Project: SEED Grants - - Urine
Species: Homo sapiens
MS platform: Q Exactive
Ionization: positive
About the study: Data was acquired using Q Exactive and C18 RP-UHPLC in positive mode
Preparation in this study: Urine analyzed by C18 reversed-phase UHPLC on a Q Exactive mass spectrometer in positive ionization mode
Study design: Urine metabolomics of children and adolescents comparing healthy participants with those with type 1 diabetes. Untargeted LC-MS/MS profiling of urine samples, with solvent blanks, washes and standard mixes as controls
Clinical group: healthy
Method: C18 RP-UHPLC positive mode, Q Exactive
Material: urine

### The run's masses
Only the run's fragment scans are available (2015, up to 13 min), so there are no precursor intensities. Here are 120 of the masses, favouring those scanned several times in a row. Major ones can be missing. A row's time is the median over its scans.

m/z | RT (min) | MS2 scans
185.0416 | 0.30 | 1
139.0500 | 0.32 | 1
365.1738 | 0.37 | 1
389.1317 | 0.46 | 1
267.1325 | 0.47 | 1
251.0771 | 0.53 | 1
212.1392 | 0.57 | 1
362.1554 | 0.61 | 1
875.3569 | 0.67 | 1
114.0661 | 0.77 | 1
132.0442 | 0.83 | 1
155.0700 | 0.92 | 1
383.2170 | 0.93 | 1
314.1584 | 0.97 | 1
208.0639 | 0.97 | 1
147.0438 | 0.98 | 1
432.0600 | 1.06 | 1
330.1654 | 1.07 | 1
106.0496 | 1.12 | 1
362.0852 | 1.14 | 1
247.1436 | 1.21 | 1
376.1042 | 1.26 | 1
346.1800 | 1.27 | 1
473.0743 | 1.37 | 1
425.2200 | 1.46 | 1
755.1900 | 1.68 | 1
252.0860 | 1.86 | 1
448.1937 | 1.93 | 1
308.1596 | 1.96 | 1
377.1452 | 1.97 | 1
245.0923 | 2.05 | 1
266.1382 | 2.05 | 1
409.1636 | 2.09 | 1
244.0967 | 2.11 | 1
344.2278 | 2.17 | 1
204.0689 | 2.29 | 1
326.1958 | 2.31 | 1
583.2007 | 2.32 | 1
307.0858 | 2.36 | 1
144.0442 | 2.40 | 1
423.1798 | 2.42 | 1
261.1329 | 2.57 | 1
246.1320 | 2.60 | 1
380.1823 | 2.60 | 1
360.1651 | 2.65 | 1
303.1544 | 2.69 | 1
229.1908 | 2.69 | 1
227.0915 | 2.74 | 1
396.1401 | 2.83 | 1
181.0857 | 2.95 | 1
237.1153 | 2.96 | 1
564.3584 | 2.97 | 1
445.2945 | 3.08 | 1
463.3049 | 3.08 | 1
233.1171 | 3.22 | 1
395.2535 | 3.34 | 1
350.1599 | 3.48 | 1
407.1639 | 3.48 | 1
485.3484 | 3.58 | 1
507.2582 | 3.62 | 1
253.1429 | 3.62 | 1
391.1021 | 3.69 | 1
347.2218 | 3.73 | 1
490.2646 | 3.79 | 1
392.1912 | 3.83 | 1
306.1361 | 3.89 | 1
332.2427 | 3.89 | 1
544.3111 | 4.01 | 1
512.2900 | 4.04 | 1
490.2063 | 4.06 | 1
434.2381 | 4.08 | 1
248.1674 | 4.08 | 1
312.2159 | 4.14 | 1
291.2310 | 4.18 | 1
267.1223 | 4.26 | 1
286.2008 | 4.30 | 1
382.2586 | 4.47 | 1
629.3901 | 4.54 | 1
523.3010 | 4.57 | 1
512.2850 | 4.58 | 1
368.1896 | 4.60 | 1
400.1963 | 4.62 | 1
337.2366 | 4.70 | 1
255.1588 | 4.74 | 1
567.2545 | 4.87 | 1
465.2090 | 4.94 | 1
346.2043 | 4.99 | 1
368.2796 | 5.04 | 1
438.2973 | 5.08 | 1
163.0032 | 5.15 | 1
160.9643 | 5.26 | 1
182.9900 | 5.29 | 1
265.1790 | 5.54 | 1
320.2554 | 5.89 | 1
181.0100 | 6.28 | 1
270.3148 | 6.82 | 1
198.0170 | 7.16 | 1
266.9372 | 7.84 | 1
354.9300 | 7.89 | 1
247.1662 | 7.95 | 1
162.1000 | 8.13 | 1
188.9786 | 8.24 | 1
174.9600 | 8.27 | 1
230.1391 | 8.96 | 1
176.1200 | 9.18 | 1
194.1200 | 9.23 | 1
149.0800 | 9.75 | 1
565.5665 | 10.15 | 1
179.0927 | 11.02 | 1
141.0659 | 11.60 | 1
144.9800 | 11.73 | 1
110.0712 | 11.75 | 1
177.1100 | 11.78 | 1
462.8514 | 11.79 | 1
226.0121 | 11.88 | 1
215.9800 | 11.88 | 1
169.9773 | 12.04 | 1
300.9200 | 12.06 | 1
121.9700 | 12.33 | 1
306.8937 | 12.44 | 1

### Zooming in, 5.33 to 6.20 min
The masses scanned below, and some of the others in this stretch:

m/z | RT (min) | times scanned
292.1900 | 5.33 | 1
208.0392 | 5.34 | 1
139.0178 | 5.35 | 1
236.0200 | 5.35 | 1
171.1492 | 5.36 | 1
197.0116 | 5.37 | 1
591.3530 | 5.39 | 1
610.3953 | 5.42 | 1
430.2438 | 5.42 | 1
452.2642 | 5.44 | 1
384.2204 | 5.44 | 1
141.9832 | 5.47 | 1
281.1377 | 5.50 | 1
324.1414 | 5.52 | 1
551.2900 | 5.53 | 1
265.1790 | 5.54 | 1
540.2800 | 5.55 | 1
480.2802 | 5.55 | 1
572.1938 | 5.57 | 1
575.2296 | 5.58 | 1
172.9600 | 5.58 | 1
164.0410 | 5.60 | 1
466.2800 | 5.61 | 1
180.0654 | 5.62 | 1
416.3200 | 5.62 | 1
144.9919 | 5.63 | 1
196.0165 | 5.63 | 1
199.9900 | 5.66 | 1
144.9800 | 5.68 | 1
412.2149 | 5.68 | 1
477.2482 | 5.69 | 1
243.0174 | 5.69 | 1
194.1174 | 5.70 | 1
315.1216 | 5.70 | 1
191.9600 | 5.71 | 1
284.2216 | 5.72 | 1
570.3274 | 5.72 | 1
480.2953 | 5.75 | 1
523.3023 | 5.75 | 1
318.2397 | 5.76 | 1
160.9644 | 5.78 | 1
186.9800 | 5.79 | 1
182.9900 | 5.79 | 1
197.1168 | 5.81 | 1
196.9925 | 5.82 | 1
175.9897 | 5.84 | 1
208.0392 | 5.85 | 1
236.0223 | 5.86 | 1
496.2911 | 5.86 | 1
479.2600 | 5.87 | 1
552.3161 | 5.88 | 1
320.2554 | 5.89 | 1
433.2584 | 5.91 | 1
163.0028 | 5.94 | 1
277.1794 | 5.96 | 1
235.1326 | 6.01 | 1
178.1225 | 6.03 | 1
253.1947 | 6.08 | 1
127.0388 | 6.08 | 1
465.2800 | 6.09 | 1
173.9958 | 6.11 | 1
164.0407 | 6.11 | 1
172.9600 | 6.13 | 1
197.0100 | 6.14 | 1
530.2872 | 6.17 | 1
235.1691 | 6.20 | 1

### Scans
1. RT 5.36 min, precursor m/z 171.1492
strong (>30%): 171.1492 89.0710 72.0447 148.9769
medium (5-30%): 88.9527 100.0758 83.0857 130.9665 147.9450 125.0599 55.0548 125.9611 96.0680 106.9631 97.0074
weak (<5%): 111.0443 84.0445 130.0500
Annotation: Ion formula C9H19N2O+; adduct and structure open. Confidence 0.96.
Annotated peaks: 171.1492: C9H19N2O+ precursor | 100.0758: C5H10NO+ (loss of C4H9N) | 89.0710: C3H9N2O+ (loss of C6H10) | 84.0445: C4H6NO+ (loss of C5H13N) | 83.0857: C6H11+ (loss of C3H8N2O) | 72.0447: C3H6NO+ (loss of C6H13N) | 55.0548: C4H7+
Chance of each structure for C9H18N2O [M+H]+: 3-Cyclohexyl-1,1-dimethylurea, CN(C)C(=O)NC1CCCCC1, p=21% | none of these, p=79%

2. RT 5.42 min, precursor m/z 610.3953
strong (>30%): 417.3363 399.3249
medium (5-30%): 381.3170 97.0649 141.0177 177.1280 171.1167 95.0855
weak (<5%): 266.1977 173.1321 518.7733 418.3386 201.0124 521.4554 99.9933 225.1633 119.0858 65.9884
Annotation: C33H56NO9+; most likely C33H52O9 as [M+NH4]+. No structure assigned. Confidence 0.96. Class: Steroids and steroid derivatives.
Annotated peaks: 417.3363: C27H45O3+ | 399.3249: C27H43O2+ | 177.1280: C12H17O+ | 173.1321: C13H17+ | 171.1167: C13H15+ | 141.0177: C6H5O4+ | 97.0649: C6H9O+ | 95.0855: C7H11+

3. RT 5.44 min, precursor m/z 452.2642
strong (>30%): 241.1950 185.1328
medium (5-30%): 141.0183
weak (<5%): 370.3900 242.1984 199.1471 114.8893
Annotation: Ion formula probably C24H38NO7+. Confidence 0.74.
Annotated peaks: 241.1950: C18H25+ | 199.1471: C15H19+ | 185.1328: C14H17+ | 141.0183: C6H5O4+

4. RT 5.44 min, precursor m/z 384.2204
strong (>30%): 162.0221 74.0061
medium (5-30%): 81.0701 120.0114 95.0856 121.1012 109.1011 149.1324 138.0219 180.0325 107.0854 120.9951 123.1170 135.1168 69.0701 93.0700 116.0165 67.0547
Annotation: C20H34NO4S+; most likely C20H33NO4S as [M+H]+. No structure assigned. Confidence 0.96.
Annotated peaks: 180.0325: C5H10NO4S+ | 162.0221: C5H8NO3S+ | 149.1324: C11H17+ | 138.0219: C3H8NO3S+ | 135.1168: C10H15+ | 123.1170: C9H15+ | 121.1012: C9H13+ | 120.9951: C3H5O3S+ | 120.0114: C3H6NO2S+ | 116.0165: C4H6NOS+ | 109.1011: C8H13+ | 107.0854: C8H11+ | 95.0856: C7H11+ | 93.0700: C7H9+ | 81.0701: C6H9+ | 74.0061: C2H4NS+ | 69.0701: C5H9+ | 67.0547: C5H7+

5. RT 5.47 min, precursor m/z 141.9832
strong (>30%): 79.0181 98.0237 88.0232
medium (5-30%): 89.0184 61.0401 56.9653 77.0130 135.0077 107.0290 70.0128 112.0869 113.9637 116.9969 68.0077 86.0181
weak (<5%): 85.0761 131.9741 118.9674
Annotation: Fragments with one fitting formula: 79.0181 C5H3O+. No confident formula. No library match.

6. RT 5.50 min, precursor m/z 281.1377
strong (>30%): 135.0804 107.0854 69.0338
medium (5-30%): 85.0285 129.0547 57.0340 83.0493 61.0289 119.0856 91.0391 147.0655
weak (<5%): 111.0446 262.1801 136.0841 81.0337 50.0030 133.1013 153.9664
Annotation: Ion formula C15H21O5+; adduct and structure open. Confidence 1.00.
Annotated peaks: 147.0655: C6H11O4+ | 135.0804: C9H11O+ | 129.0547: C6H9O3+ | 119.0856: C9H11+ | 111.0446: C6H7O2+ | 107.0854: C8H11+ | 91.0391: C3H7O3+ | 85.0285: C4H5O2+ | 83.0493: C5H7O+ | 69.0338: C4H5O+ | 61.0289: C2H5O2+ | 57.0340: C3H5O+
Chance of each structure for C15H22O6 [M+H-H2O]+: Cc1ccc(C2OC(CO)C(O)C(C(O)CO)O2)cc1C, p=27% | Cc1ccc(C2OCC(O)C(C(O)C(O)CO)O2)cc1C, p=9% | Cc1ccc(C2OCC(O)C(C(O)C(O)CO)O2)c(C)c1, p=7% | none of these, p=57%

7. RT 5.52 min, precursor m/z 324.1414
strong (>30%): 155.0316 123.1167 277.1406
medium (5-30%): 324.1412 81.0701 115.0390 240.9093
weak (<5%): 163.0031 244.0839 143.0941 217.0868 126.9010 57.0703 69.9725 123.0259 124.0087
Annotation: C14H23NNaO6+; most likely C14H23NO6 as [M+Na]+. No structure assigned. Confidence 0.94.
Annotated peaks: 324.1412: C14H23NNaO6+ precursor | 217.0868: C13H13O3+ | 155.0316: C5H8NaO4+ | 123.1167: C9H15+ | 115.0390: C5H7O3+ | 81.0701: C6H9+

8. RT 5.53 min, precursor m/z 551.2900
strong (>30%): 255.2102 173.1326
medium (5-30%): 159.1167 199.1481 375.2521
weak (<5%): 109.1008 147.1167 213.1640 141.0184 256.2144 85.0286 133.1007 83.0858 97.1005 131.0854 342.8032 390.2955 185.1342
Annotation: Fragments with one fitting formula: 173.1326 C13H17+, 159.1167 C12H15+. Candidate ion formulas, none certain: C35H39N2O4+ 0.30. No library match.

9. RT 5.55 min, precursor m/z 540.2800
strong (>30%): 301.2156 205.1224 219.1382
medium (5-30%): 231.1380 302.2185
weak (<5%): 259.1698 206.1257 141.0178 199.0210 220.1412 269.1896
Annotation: C27H42NO10+; most likely C27H38O10 as [M+NH4]+. No structure assigned. Confidence 0.98. Class: Prenol lipids.
Annotated peaks: 301.2156: C20H29O2+ | 231.1380: C15H19O2+ | 219.1382: C14H19O2+ | 205.1224: C13H17O2+

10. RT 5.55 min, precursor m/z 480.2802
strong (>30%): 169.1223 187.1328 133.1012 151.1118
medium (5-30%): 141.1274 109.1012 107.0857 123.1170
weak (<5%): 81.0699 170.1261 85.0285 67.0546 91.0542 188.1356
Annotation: C22H42NO10+; most likely C22H38O10 as [M+NH4]+. No structure assigned. Confidence 0.96. Class: Fatty Acyls.
Annotated peaks: 187.1328: C10H19O3+ | 169.1223: C10H17O2+ | 151.1118: C10H15O+ | 141.1274: C9H17O+ | 133.1012: C10H13+ | 123.1170: C9H15+ | 109.1012: C8H13+ | 107.0857: C8H11+ | 85.0285: C4H5O2+ | 81.0699: C6H9+

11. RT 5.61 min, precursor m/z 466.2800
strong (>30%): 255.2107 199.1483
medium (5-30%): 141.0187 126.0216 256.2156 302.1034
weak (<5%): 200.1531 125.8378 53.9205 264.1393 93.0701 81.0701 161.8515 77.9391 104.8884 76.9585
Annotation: Ion formula probably C25H40NO7+. Confidence 0.88.
Annotated peaks: 255.2107: C19H27+ | 199.1483: C15H19+ | 141.0187: C6H5O4+

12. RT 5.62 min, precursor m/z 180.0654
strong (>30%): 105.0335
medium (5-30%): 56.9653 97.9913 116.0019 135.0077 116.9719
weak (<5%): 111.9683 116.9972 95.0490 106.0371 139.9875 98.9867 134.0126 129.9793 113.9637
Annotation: Ion formula C9H10NO3+; adduct and structure open. Confidence 1.00.
Annotated peaks: 105.0335: C7H5O+ (loss of C2H5NO2)

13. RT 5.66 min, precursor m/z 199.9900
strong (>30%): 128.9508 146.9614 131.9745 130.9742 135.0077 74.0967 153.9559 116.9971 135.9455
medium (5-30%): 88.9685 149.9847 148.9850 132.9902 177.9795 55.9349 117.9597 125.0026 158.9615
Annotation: No confident formula. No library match.

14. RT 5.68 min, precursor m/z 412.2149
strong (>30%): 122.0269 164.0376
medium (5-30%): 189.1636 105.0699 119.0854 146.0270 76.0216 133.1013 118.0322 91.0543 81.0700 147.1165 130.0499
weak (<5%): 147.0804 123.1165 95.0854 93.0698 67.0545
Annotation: C21H34NO5S+; most likely C21H33NO5S as [M+H]+. No structure assigned. Confidence 0.93.
Annotated peaks: 189.1636: C14H21+ | 164.0376: C5H10NO3S+ | 147.1165: C11H15+ | 147.0804: C10H11O+ | 146.0270: C5H8NO2S+ | 133.1013: C10H13+ | 130.0499: C5H8NO3+ | 123.1165: C9H15+ | 122.0269: C3H8NO2S+ | 119.0854: C9H11+ | 118.0322: C4H8NOS+ | 105.0699: C8H9+ | 91.0543: C7H7+ | 81.0700: C6H9+ | 76.0216: C2H6NS+
Chance of each structure for C21H33NO5S [M+H]+: CCCCCCCC=CC=CC=CC(CC(=O)O)SCC(NC(C)=O)C(=O)O (in silico), p=14% | CCCCCC=CC=CC=CC(CCCC(=O)O)SCC(NC(C)=O)C(=O)O (in silico), p=3% | none of these, p=83%

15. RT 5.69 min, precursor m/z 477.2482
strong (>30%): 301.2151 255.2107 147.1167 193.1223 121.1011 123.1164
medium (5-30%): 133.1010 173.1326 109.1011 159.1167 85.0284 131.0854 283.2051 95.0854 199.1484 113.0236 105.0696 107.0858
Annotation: Ion formula C26H37O8+; adduct and structure open. Confidence 0.96.
Annotated peaks: 301.2151: C20H29O2+ | 283.2051: C20H27O+ | 255.2107: C19H27+ | 199.1484: C15H19+ | 193.1223: C12H17O2+ | 173.1326: C13H17+ | 159.1167: C12H15+ | 147.1167: C11H15+ | 133.1010: C10H13+ | 131.0854: C10H11+ | 123.1164: C9H15+ | 121.1011: C9H13+ | 113.0236: C5H5O3+ | 109.1011: C8H13+ | 107.0858: C8H11+ | 105.0696: C8H9+ | 95.0854: C7H11+ | 85.0284: C4H5O2+

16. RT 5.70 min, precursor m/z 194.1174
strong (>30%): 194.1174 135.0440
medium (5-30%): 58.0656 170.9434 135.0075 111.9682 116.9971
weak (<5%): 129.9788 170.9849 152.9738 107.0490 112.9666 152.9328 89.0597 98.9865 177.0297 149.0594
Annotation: Ion formula C11H16NO2+; adduct and structure open. Confidence 0.96.
Annotated peaks: 194.1174: C11H16NO2+ precursor | 135.0440: C8H7O2+ (loss of C3H9N) | 107.0490: C7H7O+ (loss of C4H9NO) | 58.0656: C3H8N+

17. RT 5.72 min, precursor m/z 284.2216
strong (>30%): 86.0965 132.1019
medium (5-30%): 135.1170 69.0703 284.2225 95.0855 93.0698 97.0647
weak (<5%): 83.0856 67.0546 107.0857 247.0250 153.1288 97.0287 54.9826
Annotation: C16H30NO3+; most likely C16H29NO3 as [M+H]+. No structure assigned. Confidence 0.72.
Annotated peaks: 284.2225: C16H30NO3+ precursor | 135.1170: C10H15+ | 132.1019: C6H14NO2+ | 97.0647: C6H9O+ | 95.0855: C7H11+ | 93.0698: C7H9+ | 86.0965: C5H12N+ | 83.0856: C6H11+ | 69.0703: C5H9+

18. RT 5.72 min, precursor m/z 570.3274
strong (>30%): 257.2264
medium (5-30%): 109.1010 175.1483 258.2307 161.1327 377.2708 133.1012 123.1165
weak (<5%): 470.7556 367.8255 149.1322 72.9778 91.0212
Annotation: Ion formula probably C29H48NO10+. Confidence 0.61.
Annotated peaks: 257.2264: C19H29+ | 175.1483: C13H19+ | 161.1327: C12H17+ | 149.1322: C11H17+ | 133.1012: C10H13+ | 123.1165: C9H15+ | 109.1010: C8H13+

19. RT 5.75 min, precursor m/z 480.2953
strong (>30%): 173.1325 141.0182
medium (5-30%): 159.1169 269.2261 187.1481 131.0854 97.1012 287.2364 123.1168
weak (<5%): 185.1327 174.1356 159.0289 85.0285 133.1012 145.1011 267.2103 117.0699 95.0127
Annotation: C26H42NO7+; most likely C26H38O7 as [M+NH4]+. No structure assigned. Confidence 0.99. Class: Prenol lipids.
Annotated peaks: 287.2364: C20H31O+ | 269.2261: C20H29+ | 187.1481: C14H19+ | 185.1327: C14H17+ | 173.1325: C13H17+ | 159.1169: C12H15+ | 141.0182: C6H5O4+ | 131.0854: C10H11+ | 123.1168: C9H15+ | 97.1012: C7H13+
Chance of each structure for C26H38O7 [M+NH4]+: CC(C)c1ccc2c(c1)CCC1C(C)(COC3OC(C(=O)O)C(O)C(O)C3O)CCCC21C (in silico), p=16% | none of these, p=84%

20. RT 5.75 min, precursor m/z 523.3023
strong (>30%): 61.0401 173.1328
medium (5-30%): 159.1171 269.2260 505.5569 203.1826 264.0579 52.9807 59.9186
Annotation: Fragments with one fitting formula: 173.1328 C13H17+, 159.1171 C12H15+. No confident formula. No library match.

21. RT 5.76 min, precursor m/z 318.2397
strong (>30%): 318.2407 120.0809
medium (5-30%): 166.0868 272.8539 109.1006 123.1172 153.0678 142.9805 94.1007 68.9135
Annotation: Fragments with one fitting formula: 123.1172 C9H15+, 109.1006 C8H13+. No confident formula. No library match.

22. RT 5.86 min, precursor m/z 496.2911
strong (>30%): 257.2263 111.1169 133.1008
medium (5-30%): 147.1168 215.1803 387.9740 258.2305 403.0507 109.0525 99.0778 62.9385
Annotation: Fragments with one fitting formula: 147.1168 C11H15+, 133.1008 C10H13+, 111.1169 C8H15+. Candidate ion formulas, none certain: C26H42NO8+ 0.28. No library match.

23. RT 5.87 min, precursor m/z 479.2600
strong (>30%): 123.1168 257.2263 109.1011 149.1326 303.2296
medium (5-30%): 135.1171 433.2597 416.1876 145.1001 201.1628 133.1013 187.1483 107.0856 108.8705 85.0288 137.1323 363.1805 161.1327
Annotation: Ion formula C26H39O8+; adduct and structure open. Confidence 0.99.
Annotated peaks: 433.2597: C25H37O6+ (loss of CH2O2) | 363.1805: C20H27O6+ | 257.2263: C19H29+ | 201.1628: C15H21+ | 187.1483: C14H19+ | 161.1327: C12H17+ | 149.1326: C11H17+ | 137.1323: C10H17+ | 135.1171: C10H15+ | 133.1013: C10H13+ | 123.1168: C9H15+ | 109.1011: C8H13+ | 107.0856: C8H11+ | 85.0288: C4H5O2+

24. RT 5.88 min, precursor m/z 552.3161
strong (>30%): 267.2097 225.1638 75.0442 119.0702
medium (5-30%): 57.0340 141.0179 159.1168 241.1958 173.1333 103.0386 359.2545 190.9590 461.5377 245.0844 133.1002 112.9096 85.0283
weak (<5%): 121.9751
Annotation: Fragments with one fitting formula: 159.1168 C12H15+, 119.0702 C5H11O3+, 103.0386 C4H7O3+, 85.0283 C4H5O2+, 75.0442 C3H7O2+, 57.0340 C3H5O+. No confident formula. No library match.

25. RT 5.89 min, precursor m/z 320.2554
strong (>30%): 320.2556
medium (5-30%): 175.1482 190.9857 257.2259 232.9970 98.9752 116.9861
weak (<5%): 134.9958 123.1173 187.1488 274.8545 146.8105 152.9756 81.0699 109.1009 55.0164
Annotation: Fragments with one fitting formula: 123.1173 C9H15+, 109.1009 C8H13+, 81.0699 C6H9+. No confident formula. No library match.

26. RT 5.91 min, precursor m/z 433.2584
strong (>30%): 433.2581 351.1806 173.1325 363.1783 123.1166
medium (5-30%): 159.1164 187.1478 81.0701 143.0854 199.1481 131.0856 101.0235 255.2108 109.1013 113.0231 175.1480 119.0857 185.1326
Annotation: Candidate ion formulas, none certain: C25H37O6+ 0.84. If right, neutral C25H36O6, [M+H]+. Assuming C25H37O6+: fragments: 363.1783 C20H27O6+, 351.1806 C19H27O6+, 255.2108 C19H27+, 199.1481 C15H19+, 187.1478 C14H19+, 185.1326 C14H17+, 175.1480 C13H19+, 173.1325 C13H17+, 159.1164 C12H15+, 143.0854 C11H11+, 131.0856 C10H11+, 123.1166 C9H15+, 119.0857 C9H11+, 113.0231 C5H5O3+, 109.1013 C8H13+, 101.0235 C4H5O3+, 81.0701 C6H9+. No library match.

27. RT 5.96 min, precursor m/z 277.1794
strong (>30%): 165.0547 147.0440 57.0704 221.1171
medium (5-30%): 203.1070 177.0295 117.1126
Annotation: Ion formula C17H25O3+; adduct and structure open. Confidence 1.00. Class: Cinnamic acids and derivatives.
Annotated peaks: 221.1171: C13H17O3+ (loss of C4H8) | 203.1070: C13H15O2+ (loss of C4H10O) | 165.0547: C9H9O3+ | 147.0440: C9H7O2+ | 57.0704: C4H9+

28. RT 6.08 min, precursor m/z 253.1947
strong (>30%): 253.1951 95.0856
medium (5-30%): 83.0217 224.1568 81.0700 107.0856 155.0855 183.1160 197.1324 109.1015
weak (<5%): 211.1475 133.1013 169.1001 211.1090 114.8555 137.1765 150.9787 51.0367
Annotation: Ion formula probably C19H25+. Confidence 0.79.
Annotated peaks: 253.1951: C19H25+ precursor | 224.1568: C17H20+• | 211.1475: C16H19+ (loss of C3H6) | 197.1324: C15H17+ (loss of C4H8) | 183.1160: C14H15+ (loss of C5H10) | 155.0855: C12H11+ (loss of C7H14) | 133.1013: C10H13+ | 109.1015: C8H13+ | 107.0856: C8H11+ | 95.0856: C7H11+ | 81.0700: C6H9+

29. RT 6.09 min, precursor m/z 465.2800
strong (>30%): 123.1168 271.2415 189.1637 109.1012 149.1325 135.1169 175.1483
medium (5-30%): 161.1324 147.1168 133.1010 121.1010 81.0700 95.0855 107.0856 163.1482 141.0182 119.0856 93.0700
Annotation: Fragments with one fitting formula: 163.1482 C12H19+, 161.1324 C12H17+, 149.1325 C11H17+, 147.1168 C11H15+, 135.1169 C10H15+, 133.1010 C10H13+, 123.1168 C9H15+, 121.1010 C9H13+, 119.0856 C9H11+, 109.1012 C8H13+, 107.0856 C8H11+, 95.0855 C7H11+, 93.0700 C7H9+, 81.0700 C6H9+. Candidate ion formulas, none certain: C21H41N2O9+ 0.30. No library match. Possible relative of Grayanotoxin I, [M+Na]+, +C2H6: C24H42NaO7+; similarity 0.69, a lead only.

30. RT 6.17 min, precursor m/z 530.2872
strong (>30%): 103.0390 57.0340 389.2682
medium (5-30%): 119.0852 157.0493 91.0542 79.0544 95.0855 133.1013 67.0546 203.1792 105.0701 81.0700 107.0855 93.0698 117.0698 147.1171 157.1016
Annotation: Ion formula C26H45NO8P+; adduct and structure open. Confidence 0.92. Class: Glycerophospholipids.
Annotated peaks: 389.2682: C24H37O4+ | 203.1792: C15H23+ | 157.1016: C12H13+ | 157.0493: C7H9O4+ | 147.1171: C11H15+ | 133.1013: C10H13+ | 119.0852: C9H11+ | 117.0698: C9H9+ | 107.0855: C8H11+ | 105.0701: C8H9+ | 103.0390: C4H7O3+ | 95.0855: C7H11+ | 93.0698: C7H9+ | 91.0542: C7H7+ | 81.0700: C6H9+ | 79.0544: C6H7+ | 67.0546: C5H7+ | 57.0340: C3H5O+

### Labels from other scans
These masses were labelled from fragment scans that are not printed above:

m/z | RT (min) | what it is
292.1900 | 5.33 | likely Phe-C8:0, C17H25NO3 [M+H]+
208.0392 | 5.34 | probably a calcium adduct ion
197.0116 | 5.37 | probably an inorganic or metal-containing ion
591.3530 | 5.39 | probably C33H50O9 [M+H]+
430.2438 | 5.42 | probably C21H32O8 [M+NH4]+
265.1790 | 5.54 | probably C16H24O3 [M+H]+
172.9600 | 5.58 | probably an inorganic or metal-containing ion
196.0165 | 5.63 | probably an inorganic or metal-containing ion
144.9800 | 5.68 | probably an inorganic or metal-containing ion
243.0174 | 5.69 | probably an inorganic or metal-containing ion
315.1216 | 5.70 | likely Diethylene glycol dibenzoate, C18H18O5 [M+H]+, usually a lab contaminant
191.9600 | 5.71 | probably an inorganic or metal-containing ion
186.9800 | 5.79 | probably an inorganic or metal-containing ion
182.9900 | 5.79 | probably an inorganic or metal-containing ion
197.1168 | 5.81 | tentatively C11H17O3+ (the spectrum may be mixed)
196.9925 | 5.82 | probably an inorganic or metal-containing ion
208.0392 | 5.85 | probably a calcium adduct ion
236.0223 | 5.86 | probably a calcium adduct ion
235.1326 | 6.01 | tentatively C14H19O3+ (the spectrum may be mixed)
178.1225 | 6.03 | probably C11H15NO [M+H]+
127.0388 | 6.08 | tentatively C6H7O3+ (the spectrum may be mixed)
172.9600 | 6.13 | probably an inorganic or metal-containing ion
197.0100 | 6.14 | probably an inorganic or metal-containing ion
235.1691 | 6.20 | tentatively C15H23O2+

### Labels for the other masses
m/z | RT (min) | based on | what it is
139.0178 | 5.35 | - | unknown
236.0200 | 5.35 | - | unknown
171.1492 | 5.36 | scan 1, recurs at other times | C9H19N2O+ (perhaps background, or a peak's tail)
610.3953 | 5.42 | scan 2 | probably C33H52O9 [M+NH4]+
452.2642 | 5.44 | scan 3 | tentatively C24H38NO7+
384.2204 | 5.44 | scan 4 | probably C20H33NO4S [M+H]+
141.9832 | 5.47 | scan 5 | unknown
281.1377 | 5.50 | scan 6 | C15H21O5+
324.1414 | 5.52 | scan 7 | probably C14H23NO6 [M+Na]+
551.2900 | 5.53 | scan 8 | unknown
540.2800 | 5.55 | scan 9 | probably C27H38O10 [M+NH4]+
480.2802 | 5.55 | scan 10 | probably C22H38O10 [M+NH4]+
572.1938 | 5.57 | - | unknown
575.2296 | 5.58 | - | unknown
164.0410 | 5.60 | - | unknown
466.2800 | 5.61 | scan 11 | tentatively C25H40NO7+
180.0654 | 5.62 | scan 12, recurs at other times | C9H10NO3+ (perhaps background, or a peak's tail)
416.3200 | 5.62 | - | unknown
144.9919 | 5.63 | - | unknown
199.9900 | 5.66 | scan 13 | unknown
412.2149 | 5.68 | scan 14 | probably C21H33NO5S [M+H]+
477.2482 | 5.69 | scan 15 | C26H37O8+
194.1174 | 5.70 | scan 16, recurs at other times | C11H16NO2+ (perhaps background, or a peak's tail)
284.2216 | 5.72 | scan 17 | probably C16H29NO3 [M+H]+
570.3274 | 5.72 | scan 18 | tentatively C29H48NO10+
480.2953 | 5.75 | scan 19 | probably C26H38O7 [M+NH4]+
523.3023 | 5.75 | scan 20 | unknown
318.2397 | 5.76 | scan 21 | unknown
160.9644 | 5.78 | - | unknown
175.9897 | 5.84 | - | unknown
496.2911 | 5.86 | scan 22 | unknown
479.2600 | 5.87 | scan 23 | C26H39O8+
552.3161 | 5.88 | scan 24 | unknown
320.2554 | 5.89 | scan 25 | unknown
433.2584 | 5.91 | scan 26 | unknown
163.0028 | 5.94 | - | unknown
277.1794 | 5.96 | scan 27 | C17H25O3+
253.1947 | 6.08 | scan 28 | tentatively C19H25+
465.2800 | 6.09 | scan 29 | unknown
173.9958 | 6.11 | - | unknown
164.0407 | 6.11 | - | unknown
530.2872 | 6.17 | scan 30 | C26H45NO8P+